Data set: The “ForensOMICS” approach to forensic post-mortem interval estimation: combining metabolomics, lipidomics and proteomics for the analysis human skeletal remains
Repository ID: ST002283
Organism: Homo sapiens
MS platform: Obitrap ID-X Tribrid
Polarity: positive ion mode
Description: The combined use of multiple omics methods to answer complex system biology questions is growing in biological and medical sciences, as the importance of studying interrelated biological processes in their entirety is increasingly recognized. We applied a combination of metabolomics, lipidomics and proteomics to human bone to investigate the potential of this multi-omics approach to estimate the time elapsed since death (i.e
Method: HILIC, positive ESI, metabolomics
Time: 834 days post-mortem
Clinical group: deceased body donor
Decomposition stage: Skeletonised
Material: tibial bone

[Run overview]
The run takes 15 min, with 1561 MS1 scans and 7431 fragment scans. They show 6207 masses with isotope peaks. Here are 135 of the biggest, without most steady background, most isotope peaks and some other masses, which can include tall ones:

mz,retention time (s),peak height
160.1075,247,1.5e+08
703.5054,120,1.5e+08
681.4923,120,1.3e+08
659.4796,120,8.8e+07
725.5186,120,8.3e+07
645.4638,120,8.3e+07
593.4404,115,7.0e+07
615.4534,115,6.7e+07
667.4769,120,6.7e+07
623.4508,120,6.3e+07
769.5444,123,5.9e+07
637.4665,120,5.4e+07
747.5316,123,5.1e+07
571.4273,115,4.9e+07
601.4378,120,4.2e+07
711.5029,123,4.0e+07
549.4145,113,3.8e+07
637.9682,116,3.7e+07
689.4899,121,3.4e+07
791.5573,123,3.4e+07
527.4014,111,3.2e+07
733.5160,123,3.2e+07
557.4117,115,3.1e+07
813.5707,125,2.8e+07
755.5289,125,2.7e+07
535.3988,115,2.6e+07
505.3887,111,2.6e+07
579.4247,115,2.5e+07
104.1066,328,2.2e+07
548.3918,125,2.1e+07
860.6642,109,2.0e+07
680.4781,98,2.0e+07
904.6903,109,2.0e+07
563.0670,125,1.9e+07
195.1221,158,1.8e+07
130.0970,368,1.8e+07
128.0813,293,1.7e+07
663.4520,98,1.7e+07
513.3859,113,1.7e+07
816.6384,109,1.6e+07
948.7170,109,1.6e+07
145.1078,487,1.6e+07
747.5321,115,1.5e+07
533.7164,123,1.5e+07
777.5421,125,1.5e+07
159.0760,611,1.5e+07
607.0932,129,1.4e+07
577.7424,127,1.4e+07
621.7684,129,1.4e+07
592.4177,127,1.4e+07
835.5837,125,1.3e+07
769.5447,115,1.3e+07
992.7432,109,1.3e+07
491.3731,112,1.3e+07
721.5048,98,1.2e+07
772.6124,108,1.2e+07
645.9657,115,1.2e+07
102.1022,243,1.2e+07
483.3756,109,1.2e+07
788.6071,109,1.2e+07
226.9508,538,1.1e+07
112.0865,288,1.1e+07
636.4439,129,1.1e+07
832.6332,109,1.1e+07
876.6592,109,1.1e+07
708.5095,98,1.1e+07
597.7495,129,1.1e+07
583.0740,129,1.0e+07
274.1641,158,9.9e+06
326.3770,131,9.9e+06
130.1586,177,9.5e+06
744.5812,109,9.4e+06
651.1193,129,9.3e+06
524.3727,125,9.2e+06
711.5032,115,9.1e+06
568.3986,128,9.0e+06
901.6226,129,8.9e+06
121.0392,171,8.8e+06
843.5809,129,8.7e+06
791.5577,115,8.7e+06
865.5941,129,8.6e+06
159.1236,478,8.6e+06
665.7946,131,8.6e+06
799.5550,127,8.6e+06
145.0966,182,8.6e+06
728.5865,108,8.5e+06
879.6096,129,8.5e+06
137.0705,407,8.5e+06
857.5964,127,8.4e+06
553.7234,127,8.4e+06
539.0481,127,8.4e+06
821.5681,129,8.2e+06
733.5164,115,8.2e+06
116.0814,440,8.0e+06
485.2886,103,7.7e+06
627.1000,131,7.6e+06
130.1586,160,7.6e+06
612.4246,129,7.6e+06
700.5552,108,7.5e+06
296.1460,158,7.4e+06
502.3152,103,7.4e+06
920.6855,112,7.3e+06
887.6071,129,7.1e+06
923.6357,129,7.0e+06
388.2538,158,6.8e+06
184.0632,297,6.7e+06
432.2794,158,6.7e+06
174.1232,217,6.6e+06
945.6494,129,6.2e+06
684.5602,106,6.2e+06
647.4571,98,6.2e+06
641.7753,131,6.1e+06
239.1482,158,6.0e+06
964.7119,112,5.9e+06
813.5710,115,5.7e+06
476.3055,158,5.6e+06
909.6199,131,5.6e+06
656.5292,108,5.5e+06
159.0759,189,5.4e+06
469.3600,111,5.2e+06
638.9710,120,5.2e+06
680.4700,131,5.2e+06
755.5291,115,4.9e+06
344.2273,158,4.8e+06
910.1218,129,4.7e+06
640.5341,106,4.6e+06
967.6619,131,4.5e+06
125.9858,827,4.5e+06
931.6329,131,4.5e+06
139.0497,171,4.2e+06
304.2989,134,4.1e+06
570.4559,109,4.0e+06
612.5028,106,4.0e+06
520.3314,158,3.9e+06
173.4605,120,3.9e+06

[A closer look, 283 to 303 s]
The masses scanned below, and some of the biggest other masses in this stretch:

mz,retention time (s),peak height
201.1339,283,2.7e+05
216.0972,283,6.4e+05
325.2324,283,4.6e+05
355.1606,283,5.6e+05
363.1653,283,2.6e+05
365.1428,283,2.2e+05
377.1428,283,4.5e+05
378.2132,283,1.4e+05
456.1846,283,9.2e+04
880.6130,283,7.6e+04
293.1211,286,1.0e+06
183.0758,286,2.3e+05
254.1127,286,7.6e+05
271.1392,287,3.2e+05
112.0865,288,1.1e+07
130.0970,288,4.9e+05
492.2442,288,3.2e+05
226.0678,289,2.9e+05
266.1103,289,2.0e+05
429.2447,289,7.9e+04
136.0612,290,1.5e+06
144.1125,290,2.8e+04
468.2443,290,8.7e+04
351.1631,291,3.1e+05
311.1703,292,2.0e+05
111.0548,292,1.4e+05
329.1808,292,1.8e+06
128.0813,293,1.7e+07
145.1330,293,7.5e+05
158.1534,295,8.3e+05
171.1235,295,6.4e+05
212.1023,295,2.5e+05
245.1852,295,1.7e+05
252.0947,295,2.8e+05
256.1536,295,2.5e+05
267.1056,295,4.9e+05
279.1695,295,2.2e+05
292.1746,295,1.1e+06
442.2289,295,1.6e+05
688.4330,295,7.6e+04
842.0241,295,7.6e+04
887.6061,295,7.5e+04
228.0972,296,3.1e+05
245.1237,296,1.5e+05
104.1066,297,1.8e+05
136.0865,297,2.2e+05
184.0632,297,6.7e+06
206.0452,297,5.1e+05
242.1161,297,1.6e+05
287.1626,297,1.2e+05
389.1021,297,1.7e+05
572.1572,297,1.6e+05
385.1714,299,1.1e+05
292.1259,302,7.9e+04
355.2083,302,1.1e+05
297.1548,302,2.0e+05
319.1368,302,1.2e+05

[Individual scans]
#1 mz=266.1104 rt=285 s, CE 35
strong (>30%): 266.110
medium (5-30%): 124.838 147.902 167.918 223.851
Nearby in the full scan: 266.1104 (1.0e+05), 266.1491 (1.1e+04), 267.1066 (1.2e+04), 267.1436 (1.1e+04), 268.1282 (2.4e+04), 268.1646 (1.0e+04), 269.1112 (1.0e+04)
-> Ion formula C10H17N3NaO4+; adduct and structure open. This ion alone may not settle the call.

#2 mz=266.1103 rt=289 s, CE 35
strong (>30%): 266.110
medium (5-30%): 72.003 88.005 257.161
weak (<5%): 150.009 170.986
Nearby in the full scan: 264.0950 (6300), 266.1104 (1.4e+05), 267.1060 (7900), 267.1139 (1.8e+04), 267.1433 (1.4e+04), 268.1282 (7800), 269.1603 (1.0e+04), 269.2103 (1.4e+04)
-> Ion formula C10H17N3NaO4+; adduct and structure open. This ion alone may not settle the call.

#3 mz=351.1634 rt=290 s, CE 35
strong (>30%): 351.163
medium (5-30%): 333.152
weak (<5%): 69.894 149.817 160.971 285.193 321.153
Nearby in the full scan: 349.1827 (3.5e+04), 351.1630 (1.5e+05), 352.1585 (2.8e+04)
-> Best ion formula, uncertain: C14H24N4NaO5+. This ion alone may not settle the call.

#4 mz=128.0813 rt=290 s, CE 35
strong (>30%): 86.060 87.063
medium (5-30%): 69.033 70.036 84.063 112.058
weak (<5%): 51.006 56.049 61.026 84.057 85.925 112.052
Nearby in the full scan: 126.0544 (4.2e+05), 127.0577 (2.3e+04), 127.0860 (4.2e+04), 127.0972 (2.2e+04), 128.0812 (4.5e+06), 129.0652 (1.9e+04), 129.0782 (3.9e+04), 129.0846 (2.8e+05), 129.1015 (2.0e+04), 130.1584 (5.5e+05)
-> Best ion formula, uncertain: C5H10N3O+. Some main peaks are unassigned, so the spectrum may be mixed.

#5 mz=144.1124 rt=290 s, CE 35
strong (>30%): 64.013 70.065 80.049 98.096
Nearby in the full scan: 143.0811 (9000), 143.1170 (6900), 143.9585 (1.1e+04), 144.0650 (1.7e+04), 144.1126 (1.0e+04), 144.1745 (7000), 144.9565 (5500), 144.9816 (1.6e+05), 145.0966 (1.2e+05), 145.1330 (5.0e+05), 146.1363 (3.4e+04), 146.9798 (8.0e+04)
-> Best ion formula, uncertain: C6H14N3O+. A better scan would help confirm this. The spectrum may be mixed.
Assigned peaks: 80.049: C5H6N+; 70.065: C4H8N+ (C2H6N2O lost)
Possible structures for C6H13N3O [M+H]+ (probability): 3-amino-2-imino-N-propylpropanamide, CCCNC(=O)C(=N)CN, p=0.12; something else, p=0.88

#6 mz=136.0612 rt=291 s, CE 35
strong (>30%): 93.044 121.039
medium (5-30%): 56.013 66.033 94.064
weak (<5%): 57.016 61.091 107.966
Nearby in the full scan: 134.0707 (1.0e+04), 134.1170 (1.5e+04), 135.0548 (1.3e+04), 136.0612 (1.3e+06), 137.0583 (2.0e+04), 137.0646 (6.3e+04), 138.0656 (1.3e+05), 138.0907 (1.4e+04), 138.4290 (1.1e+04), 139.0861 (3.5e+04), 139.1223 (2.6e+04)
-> Ion formula C5H6N5+; adduct and structure open.

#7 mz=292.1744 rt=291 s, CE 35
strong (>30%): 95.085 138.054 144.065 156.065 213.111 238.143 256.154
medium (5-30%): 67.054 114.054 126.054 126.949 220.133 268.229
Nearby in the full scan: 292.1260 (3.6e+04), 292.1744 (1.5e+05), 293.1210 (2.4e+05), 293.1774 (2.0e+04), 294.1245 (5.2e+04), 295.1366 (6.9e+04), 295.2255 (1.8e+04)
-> C13H26NO6+; most likely C13H25NO6 as [M+H]+. No structure assigned. Likely class: Organooxygen compounds.
Assigned peaks: 256.154: C13H22NO4+ (2 H2O lost); 238.143: C13H20NO3+ (3 H2O lost); 220.133: C13H18NO2+; 213.111: C11H17O4+; 156.065: C7H10NO3+; 144.065: C6H10NO3+ (C7H16O3 lost); 138.054: C7H8NO2+; 126.054: C6H8NO2+; 114.054: C5H8NO2+ (C8H18O4 lost); 95.085: C7H11+ (C6H15NO6 lost); 67.054: C5H7+

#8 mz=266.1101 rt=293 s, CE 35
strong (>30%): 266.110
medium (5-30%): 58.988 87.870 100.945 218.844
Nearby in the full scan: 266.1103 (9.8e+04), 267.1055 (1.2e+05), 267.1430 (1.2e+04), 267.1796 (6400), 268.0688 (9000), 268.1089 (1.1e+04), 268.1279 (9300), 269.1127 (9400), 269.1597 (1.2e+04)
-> Ion formula C10H17N3NaO4+; adduct and structure open. This ion alone may not settle the call.

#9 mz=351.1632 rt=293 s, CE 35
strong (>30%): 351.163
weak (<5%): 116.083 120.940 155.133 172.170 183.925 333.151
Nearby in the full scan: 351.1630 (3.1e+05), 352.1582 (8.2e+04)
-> Ion formula C14H24N4NaO5+; adduct and structure open. This ion alone may not settle the call.

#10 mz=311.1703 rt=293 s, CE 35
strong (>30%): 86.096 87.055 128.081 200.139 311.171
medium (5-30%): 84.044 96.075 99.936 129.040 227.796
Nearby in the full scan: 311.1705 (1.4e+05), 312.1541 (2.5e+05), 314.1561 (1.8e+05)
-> Best ion formula, uncertain: C14H23N4O4+. A better scan would help confirm this.
Assigned peaks: 311.171: C14H23N4O4+ (precursor); 200.139: C9H18N3O2+ (C5H5NO2 lost); 128.081: C5H10N3O+ (C9H13NO3 lost); 87.055: C3H7N2O+; 86.096: C5H12N+; 84.044: C4H6NO+

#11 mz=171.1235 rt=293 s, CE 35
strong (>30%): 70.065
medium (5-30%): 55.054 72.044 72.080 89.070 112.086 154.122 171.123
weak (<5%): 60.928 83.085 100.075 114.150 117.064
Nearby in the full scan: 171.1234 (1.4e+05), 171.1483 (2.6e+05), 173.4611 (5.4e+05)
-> C7H15N4O+; most likely C7H14N4O as [M+H]+. No structure assigned. The spectrum may be mixed.
Assigned peaks: 171.123: C7H15N4O+ (precursor); 112.086: C5H10N3+ (C2H5NO lost); 89.070: C3H9N2O+ (C4H6N2 lost); 72.080: C4H10N+ (C3H5N3O lost); 72.044: C3H6NO+ (C4H9N3 lost); 70.065: C4H8N+ (C3H7N3O lost); 55.054: C4H7+ (C3H8N4O lost)
Possible structures for C7H14N4O [M+H]+ (probability): CC(=O)NC1CCCN1C(=N)N (in silico), p=0.14; CC(=O)NCCC1CN=C(N)N1, p=0.06; CNC(=O)C1CCCN1C(=N)N (in silico), p=0.03; N=C(N)N1CCCC1CC(N)=O (in silico), p=0.03; something else, p=0.74

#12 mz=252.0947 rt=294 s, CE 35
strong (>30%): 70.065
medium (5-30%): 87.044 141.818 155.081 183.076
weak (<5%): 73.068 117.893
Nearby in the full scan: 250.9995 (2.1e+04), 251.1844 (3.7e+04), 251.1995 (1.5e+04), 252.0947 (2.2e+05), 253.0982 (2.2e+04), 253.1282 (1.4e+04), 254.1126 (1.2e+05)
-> Ranked ion formulas (unconfirmed): C9H15N3NaO4+ 0.46.

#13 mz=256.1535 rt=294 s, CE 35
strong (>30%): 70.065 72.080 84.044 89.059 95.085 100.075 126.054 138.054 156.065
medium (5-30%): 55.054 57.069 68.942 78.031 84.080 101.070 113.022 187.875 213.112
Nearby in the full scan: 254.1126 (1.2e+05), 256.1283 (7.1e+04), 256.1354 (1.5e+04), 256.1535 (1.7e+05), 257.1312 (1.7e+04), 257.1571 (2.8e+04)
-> Comes out with scan 7, and together they fit one molecule, C13H25NO6, as [M+H]+ there and [M+H-2H2O]+ here. The ion is then C13H22NO4+.
Assigned peaks: 213.112: C11H17O4+ (C2H5N lost); 156.065: C7H10NO3+ (C6H12O lost); 138.054: C7H8NO2+ (C6H14O2 lost); 126.054: C6H8NO2+ (C7H14O2 lost); 113.022: C5H5O3+ (C8H17NO lost); 100.075: C5H10NO+ (C8H12O3 lost); 95.085: C7H11+ (C6H11NO4 lost); 89.059: C4H9O2+ (C9H13NO2 lost); 84.080: C5H10N+ (C8H12O4 lost); 84.044: C4H6NO+ (C9H16O3 lost); 72.080: C4H10N+ (C9H12O4 lost); 70.065: C4H8N+ (C9H14O4 lost); 57.069: C4H9+ (C9H13NO4 lost); 55.054: C4H7+

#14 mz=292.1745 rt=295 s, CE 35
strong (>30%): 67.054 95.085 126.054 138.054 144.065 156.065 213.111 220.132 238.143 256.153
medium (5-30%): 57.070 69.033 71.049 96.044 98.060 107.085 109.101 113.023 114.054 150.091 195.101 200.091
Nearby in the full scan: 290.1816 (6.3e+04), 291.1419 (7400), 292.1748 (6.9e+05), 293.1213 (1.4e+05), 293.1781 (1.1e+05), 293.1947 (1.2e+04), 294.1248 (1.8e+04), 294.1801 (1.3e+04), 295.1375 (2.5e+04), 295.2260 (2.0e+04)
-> Ion formula C13H26NO6+; adduct and structure open. Likely class: Organooxygen compounds.
Assigned peaks: 256.153: C13H22NO4+ (2 H2O lost); 238.143: C13H20NO3+ (3 H2O lost); 220.132: C13H18NO2+; 213.111: C11H17O4+; 195.101: C11H15O3+; 156.065: C7H10NO3+; 150.091: C9H12NO+; 144.065: C6H10NO3+ (C7H16O3 lost); 138.054: C7H8NO2+; 126.054: C6H8NO2+; 114.054: C5H8NO2+ (C8H18O4 lost); 113.023: C5H5O3+; 109.101: C8H13+ (C5H13NO6 lost); 107.085: C8H11+; 98.060: C5H8NO+ (C8H18O5 lost); 96.044: C5H6NO+; 95.085: C7H11+ (C6H15NO6 lost); 71.049: C4H7O+; 69.033: C4H5O+; 67.054: C5H7+; 57.070: C4H9+

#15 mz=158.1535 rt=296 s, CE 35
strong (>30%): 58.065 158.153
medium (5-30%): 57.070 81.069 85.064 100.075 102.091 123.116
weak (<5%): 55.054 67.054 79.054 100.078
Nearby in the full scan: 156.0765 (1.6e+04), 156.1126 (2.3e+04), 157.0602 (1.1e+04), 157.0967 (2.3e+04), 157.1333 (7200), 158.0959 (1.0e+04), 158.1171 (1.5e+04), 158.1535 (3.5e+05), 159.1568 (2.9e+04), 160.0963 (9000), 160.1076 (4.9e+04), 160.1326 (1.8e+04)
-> [M+H]+ of C9H19NO, probably 2,2,6,6-Tetramethyl-4-piperidinol, CC1(C)CC(O)CC(C)(C)N1.
Assigned peaks: 158.153: C9H20NO+ (precursor); 123.116: C9H15+ (H2O + NH3 lost); 102.091: C5H12NO+ (C4H8 lost); 100.075: C5H10NO+ (C4H10 lost); 85.064: C5H9O+ (C4H11N lost); 81.069: C6H9+; 58.065: C3H8N+ (C6H12O lost); 57.070: C4H9+ (C5H11NO lost)
Possible structures for C9H19NO [M+H]+ (probability): 2,2,6,6-Tetramethyl-4-piperidinol, CC1(C)CC(O)CC(C)(C)N1, p=0.76; something else, p=0.24

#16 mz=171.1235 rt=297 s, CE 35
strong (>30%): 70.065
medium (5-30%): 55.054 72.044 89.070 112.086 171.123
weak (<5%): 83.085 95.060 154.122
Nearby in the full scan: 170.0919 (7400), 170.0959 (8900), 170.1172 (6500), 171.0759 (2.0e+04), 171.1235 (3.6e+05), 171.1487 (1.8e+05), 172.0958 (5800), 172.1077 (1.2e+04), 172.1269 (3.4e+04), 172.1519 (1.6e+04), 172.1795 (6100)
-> C7H15N4O+; most likely C7H14N4O as [M+H]+. No structure assigned.
Assigned peaks: 171.123: C7H15N4O+ (precursor); 112.086: C5H10N3+ (C2H5NO lost); 89.070: C3H9N2O+ (C4H6N2 lost); 72.044: C3H6NO+ (C4H9N3 lost); 70.065: C4H8N+ (C3H7N3O lost); 55.054: C4H7+ (C3H8N4O lost)
Possible structures for C7H14N4O [M+H]+ (probability): CC(=O)NC1CCCN1C(=N)N (in silico), p=0.14; CC(=O)NCCC1CN=C(N)N1, p=0.06; CNC(=O)C1CCCN1C(=N)N (in silico), p=0.03; N=C(N)N1CCCC1CC(N)=O (in silico), p=0.03; something else, p=0.74

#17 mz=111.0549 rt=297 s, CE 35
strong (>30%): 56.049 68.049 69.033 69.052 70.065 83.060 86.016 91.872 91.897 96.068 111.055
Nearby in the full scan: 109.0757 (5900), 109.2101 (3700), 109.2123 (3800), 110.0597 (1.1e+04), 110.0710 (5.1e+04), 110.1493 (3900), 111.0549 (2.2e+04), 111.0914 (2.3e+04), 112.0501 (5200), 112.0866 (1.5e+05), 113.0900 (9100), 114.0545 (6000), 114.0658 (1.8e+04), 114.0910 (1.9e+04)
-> Ion formula C5H7N2O+; adduct and structure open. A better scan would help confirm this. The spectrum may be mixed.

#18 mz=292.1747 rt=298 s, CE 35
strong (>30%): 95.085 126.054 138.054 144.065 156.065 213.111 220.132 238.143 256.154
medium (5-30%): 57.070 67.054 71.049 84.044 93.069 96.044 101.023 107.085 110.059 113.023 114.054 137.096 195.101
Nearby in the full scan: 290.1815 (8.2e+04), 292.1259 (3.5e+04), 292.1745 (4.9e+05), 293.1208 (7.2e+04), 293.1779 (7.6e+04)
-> C13H26NO6+; most likely C13H25NO6 as [M+H]+. No structure assigned. Likely class: Organooxygen compounds.
Assigned peaks: 256.154: C13H22NO4+ (2 H2O lost); 238.143: C13H20NO3+ (3 H2O lost); 220.132: C13H18NO2+; 213.111: C11H17O4+; 195.101: C11H15O3+; 156.065: C7H10NO3+; 144.065: C6H10NO3+ (C7H16O3 lost); 138.054: C7H8NO2+; 137.096: C9H13O+; 126.054: C6H8NO2+; 114.054: C5H8NO2+ (C8H18O4 lost); 113.023: C5H5O3+; 110.059: C6H8NO+; 107.085: C8H11+; 101.023: C4H5O3+ (C9H21NO3 lost); 96.044: C5H6NO+; 95.085: C7H11+ (C6H15NO6 lost); 93.069: C7H9+; 84.044: C4H6NO+; 71.049: C4H7O+; 67.054: C5H7+; 57.070: C4H9+

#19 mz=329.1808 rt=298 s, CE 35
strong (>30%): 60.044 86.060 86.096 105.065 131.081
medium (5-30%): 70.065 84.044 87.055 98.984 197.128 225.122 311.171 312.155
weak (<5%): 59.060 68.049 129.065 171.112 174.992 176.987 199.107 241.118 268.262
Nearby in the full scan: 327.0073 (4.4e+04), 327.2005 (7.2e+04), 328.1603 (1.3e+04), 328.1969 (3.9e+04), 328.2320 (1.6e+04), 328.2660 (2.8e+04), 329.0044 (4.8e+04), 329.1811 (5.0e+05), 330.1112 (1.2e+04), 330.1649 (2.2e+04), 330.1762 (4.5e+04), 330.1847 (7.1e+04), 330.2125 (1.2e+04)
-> C14H25N4O5+; most likely C14H24N4O5 as [M+H]+. No structure assigned.
Assigned peaks: 312.155: C14H22N3O5+ (NH3 lost); 311.171: C14H23N4O4+ (H2O lost); 225.122: C11H17N2O3+ (C3H8N2O2 lost); 197.128: C10H17N2O2+ (C4H8N2O3 lost); 131.081: C5H11N2O2+ (C9H14N2O3 lost); 105.065: C3H9N2O2+; 87.055: C3H7N2O+; 86.096: C5H12N+; 86.060: C4H8NO+; 84.044: C4H6NO+; 70.065: C4H8N+; 60.044: C2H6NO+

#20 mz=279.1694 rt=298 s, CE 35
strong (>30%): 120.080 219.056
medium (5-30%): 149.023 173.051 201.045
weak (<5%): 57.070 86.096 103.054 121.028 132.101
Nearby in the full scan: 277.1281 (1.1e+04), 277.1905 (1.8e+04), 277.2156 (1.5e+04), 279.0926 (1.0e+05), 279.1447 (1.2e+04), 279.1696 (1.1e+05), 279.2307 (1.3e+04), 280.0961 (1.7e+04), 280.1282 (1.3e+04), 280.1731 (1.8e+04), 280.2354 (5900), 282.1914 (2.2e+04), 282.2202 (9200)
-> Best ion formula, uncertain: C15H23N2O3+. The spectrum may be mixed.
Assigned peaks: 149.023: C8H5O3+ (C7H18N2 lost); 120.080: C8H10N+ (C7H13NO3 lost); 86.096: C5H12N+ (C10H11NO3 lost); 57.070: C4H9+

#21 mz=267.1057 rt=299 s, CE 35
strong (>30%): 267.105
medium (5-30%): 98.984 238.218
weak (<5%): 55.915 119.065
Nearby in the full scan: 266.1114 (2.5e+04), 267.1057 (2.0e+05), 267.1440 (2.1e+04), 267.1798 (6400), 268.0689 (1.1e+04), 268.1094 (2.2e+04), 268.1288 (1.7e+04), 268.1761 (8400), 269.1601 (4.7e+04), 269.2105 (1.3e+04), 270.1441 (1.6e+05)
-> Ion formula C9H16N4NaO4+; adduct and structure open. This ion alone may not settle the call.

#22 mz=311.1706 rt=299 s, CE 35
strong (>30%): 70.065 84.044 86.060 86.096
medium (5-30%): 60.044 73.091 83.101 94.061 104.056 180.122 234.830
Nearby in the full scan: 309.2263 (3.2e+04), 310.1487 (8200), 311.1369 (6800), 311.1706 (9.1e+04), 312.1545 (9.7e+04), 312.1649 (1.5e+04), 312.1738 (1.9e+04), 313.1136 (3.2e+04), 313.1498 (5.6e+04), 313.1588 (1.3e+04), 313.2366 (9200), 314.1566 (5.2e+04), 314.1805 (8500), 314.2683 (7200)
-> Ion formula C14H23N4O4+; adduct and structure open. A better scan would help confirm this.
Assigned peaks: 180.122: C7H18NO4+ (C7H5N3 lost); 86.096: C5H12N+; 86.060: C4H8NO+; 84.044: C4H6NO+; 70.065: C4H8N+; 60.044: C2H6NO+

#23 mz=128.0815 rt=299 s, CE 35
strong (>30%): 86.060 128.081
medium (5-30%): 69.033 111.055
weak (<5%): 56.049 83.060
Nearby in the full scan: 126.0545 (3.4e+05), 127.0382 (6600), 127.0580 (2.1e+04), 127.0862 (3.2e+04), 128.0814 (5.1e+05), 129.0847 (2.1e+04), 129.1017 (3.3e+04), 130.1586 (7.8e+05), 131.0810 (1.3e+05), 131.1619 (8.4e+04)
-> Ion formula C5H10N3O+; adduct and structure open.
Assigned peaks: 128.081: C5H10N3O+ (precursor); 111.055: C5H7N2O+ (NH3 lost); 86.060: C4H8NO+ (CH2N2 lost); 69.033: C4H5O+ (CH5N3 lost)
Possible structures (probability): 4-guanidinobutanoic acid, NC(N)=NCCCC(=O)O as [M+H-H2O]+, p=0.07; NC1=NCCCC(=O)N1 as [M+H]+ (in silico), p=0.04; something else, p=0.89

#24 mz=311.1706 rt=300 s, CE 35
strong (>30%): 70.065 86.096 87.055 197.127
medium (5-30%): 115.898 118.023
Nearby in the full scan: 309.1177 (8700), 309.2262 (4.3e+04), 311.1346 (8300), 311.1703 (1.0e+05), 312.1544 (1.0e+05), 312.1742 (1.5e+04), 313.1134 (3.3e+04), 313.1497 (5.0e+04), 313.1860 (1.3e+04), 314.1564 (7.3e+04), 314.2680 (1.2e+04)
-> Ion formula C14H23N4O4+; adduct and structure open. A better scan would help confirm this.
Assigned peaks: 197.127: C10H17N2O2+ (C4H6N2O2 lost); 87.055: C3H7N2O+; 86.096: C5H12N+; 70.065: C4H8N+

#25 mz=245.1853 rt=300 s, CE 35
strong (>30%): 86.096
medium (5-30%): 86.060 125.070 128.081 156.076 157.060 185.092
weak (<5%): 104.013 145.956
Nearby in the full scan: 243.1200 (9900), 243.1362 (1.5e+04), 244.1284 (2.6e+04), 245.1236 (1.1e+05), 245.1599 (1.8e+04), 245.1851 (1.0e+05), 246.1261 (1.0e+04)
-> Tentatively H-Leu-Ile-OH, CCC(C)C(NC(=O)C(N)CC(C)C)C(=O)O or a related isomer (C12H24N2O3, [M+H]+). Likely class: Carboxylic acids and derivatives. The spectrum may be mixed.
Assigned peaks: 125.070: C6H9N2O+; 86.096: C5H12N+ (C7H13NO3 lost); 86.060: C4H8NO+ (C8H17NO2 lost)
Possible structures for C12H24N2O3 [M+H]+ (probability): H-Leu-Ile-OH, CCC(C)C(NC(=O)C(N)CC(C)C)C(=O)O, p=0.05; Isoleucylisoleucine, CCC(C)C(N)C(=O)NC(C(=O)O)C(C)CC, p=0.05; H-Ile-Leu-OH, CCC(C)C(N)C(=O)NC(CC(C)C)C(=O)O, p=0.04; something else, p=0.86

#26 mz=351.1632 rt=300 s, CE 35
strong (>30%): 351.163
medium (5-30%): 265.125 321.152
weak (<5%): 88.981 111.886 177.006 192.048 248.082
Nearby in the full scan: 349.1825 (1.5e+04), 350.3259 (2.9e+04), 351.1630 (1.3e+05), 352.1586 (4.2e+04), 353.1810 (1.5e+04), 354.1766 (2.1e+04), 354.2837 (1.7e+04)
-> Comes out with scan 19, and the two masses fit one molecule, C14H24N4O5, as [M+H]+ there and [M+Na]+ here. The ion is then C14H24N4NaO5+.
Assigned peaks: 351.163: C14H24N4NaO5+ (precursor); 321.152: C13H22N4NaO4+ (CH2O lost); 265.125: C10H18N4NaO3+ (C4H6O2 lost)

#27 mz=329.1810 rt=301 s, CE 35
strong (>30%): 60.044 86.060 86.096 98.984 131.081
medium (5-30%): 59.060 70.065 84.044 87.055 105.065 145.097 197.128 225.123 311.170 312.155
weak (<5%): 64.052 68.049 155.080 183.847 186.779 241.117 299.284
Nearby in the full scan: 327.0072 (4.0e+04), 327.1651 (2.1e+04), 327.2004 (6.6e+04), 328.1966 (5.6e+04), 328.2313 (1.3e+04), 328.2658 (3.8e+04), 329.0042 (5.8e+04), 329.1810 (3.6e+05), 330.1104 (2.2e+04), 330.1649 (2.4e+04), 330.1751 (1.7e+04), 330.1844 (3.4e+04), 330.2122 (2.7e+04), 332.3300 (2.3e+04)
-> C14H25N4O5+; most likely C14H24N4O5 as [M+H]+. No structure assigned.
Assigned peaks: 312.155: C14H22N3O5+ (NH3 lost); 311.170: C14H23N4O4+ (H2O lost); 225.123: C11H17N2O3+ (C3H8N2O2 lost); 197.128: C10H17N2O2+ (C4H8N2O3 lost); 145.097: C6H13N2O2+ (C8H12N2O3 lost); 131.081: C5H11N2O2+ (C9H14N2O3 lost); 105.065: C3H9N2O2+; 87.055: C3H7N2O+; 86.096: C5H12N+; 86.060: C4H8NO+; 84.044: C4H6NO+; 70.065: C4H8N+; 60.044: C2H6NO+; 59.060: C2H7N2+

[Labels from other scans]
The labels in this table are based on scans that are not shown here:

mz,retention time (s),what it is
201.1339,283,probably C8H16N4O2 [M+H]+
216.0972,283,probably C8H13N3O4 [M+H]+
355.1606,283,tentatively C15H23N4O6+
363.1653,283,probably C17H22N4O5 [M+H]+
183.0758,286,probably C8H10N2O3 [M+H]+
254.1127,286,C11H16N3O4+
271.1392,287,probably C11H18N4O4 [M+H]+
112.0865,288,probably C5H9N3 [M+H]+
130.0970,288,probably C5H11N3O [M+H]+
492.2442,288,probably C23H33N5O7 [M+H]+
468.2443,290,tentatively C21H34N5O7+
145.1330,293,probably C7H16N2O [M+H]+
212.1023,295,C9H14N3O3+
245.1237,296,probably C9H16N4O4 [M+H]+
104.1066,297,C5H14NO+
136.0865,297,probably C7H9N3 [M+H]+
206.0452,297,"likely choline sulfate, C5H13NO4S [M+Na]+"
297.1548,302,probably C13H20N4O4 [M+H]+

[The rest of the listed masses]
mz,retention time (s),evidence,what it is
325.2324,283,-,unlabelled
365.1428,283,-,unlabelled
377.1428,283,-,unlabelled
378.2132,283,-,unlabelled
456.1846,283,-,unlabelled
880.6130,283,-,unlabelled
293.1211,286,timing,probably [M+Na]+ of the molecule that gives 271.1392 (C11H18N4O4)
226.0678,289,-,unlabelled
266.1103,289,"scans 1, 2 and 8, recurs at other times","probably C10H17N3NaO4+ (perhaps background, or a peak's tail)"
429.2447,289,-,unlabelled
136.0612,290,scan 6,probably C5H6N5+
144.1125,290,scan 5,tentatively C6H14N3O+ (the spectrum may be mixed)
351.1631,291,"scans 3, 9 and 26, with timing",probably [M+Na]+ of the molecule that gives 329.1808 (C14H24N4O5)
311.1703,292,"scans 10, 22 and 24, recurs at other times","tentatively C14H23N4O4+ (perhaps background, or a peak's tail)"
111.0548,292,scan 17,probably C5H7N2O+ (the spectrum may be mixed)
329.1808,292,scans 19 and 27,probably C14H24N4O5 [M+H]+
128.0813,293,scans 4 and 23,tentatively C5H10N3O+ (the spectrum may be mixed)
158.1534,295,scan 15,"likely 2,2,6,6-Tetramethyl-4-piperidinol, C9H19NO [M+H]+, usually a lab contaminant"
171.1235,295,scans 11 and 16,probably C7H14N4O [M+H]+ (the spectrum may be mixed)
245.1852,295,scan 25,"tentatively H-Leu-Ile-OH or an isomer, C12H24N2O3 [M+H]+ (the spectrum may be mixed)"
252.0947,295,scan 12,unlabelled
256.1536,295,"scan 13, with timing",probably [M+H-2H2O]+ of the molecule that gives 292.1746 (C13H25NO6)
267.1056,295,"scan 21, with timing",probably [M+Na]+ of the molecule that gives 245.1237 (C9H16N4O4)
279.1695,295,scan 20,tentatively C15H23N2O3+ (the spectrum may be mixed)
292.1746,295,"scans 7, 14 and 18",probably C13H25NO6 [M+H]+
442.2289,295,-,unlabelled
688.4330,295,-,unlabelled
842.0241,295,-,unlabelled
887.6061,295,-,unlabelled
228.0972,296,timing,probably [M+H-NH3]+ of the molecule that gives 245.1237 (C9H16N4O4)
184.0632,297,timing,probably [M+H]+ of the molecule that gives 206.0452 (likely choline sulfate)
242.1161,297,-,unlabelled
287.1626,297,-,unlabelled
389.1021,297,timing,probably [2M+Na]+ of the molecule that gives 206.0452 (likely choline sulfate)
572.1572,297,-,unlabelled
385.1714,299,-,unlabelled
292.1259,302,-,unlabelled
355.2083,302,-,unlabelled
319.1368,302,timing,probably [M+Na]+ of the molecule that gives 297.1548 (C13H20N4O4)

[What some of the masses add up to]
- At 287 s, 2 masses probably come from one molecule, C11H18N4O4: 271.1392 [M+H]+ and 293.1211 [M+Na]+.
- At 292 s, 2 masses probably come from one molecule, C14H24N4O5: 329.1808 [M+H]+ and 351.1631 [M+Na]+.
- At 295 s, 2 masses probably come from one molecule, C13H25NO6: 292.1746 [M+H]+ and 256.1536 [M+H-2H2O]+.
- At 296 s, 3 masses probably come from one molecule, C9H16N4O4: 245.1237 [M+H]+, 267.1056 [M+Na]+ and 228.0972 [M+H-NH3]+.
- At 297 s, 3 masses probably come from one molecule, likely choline sulfate (C5H13NO4S): 206.0452 [M+Na]+, 184.0632 [M+H]+ and 389.1021 [2M+Na]+.
- At 302 s, 2 masses probably come from one molecule, C13H20N4O4: 297.1548 [M+H]+ and 319.1368 [M+Na]+.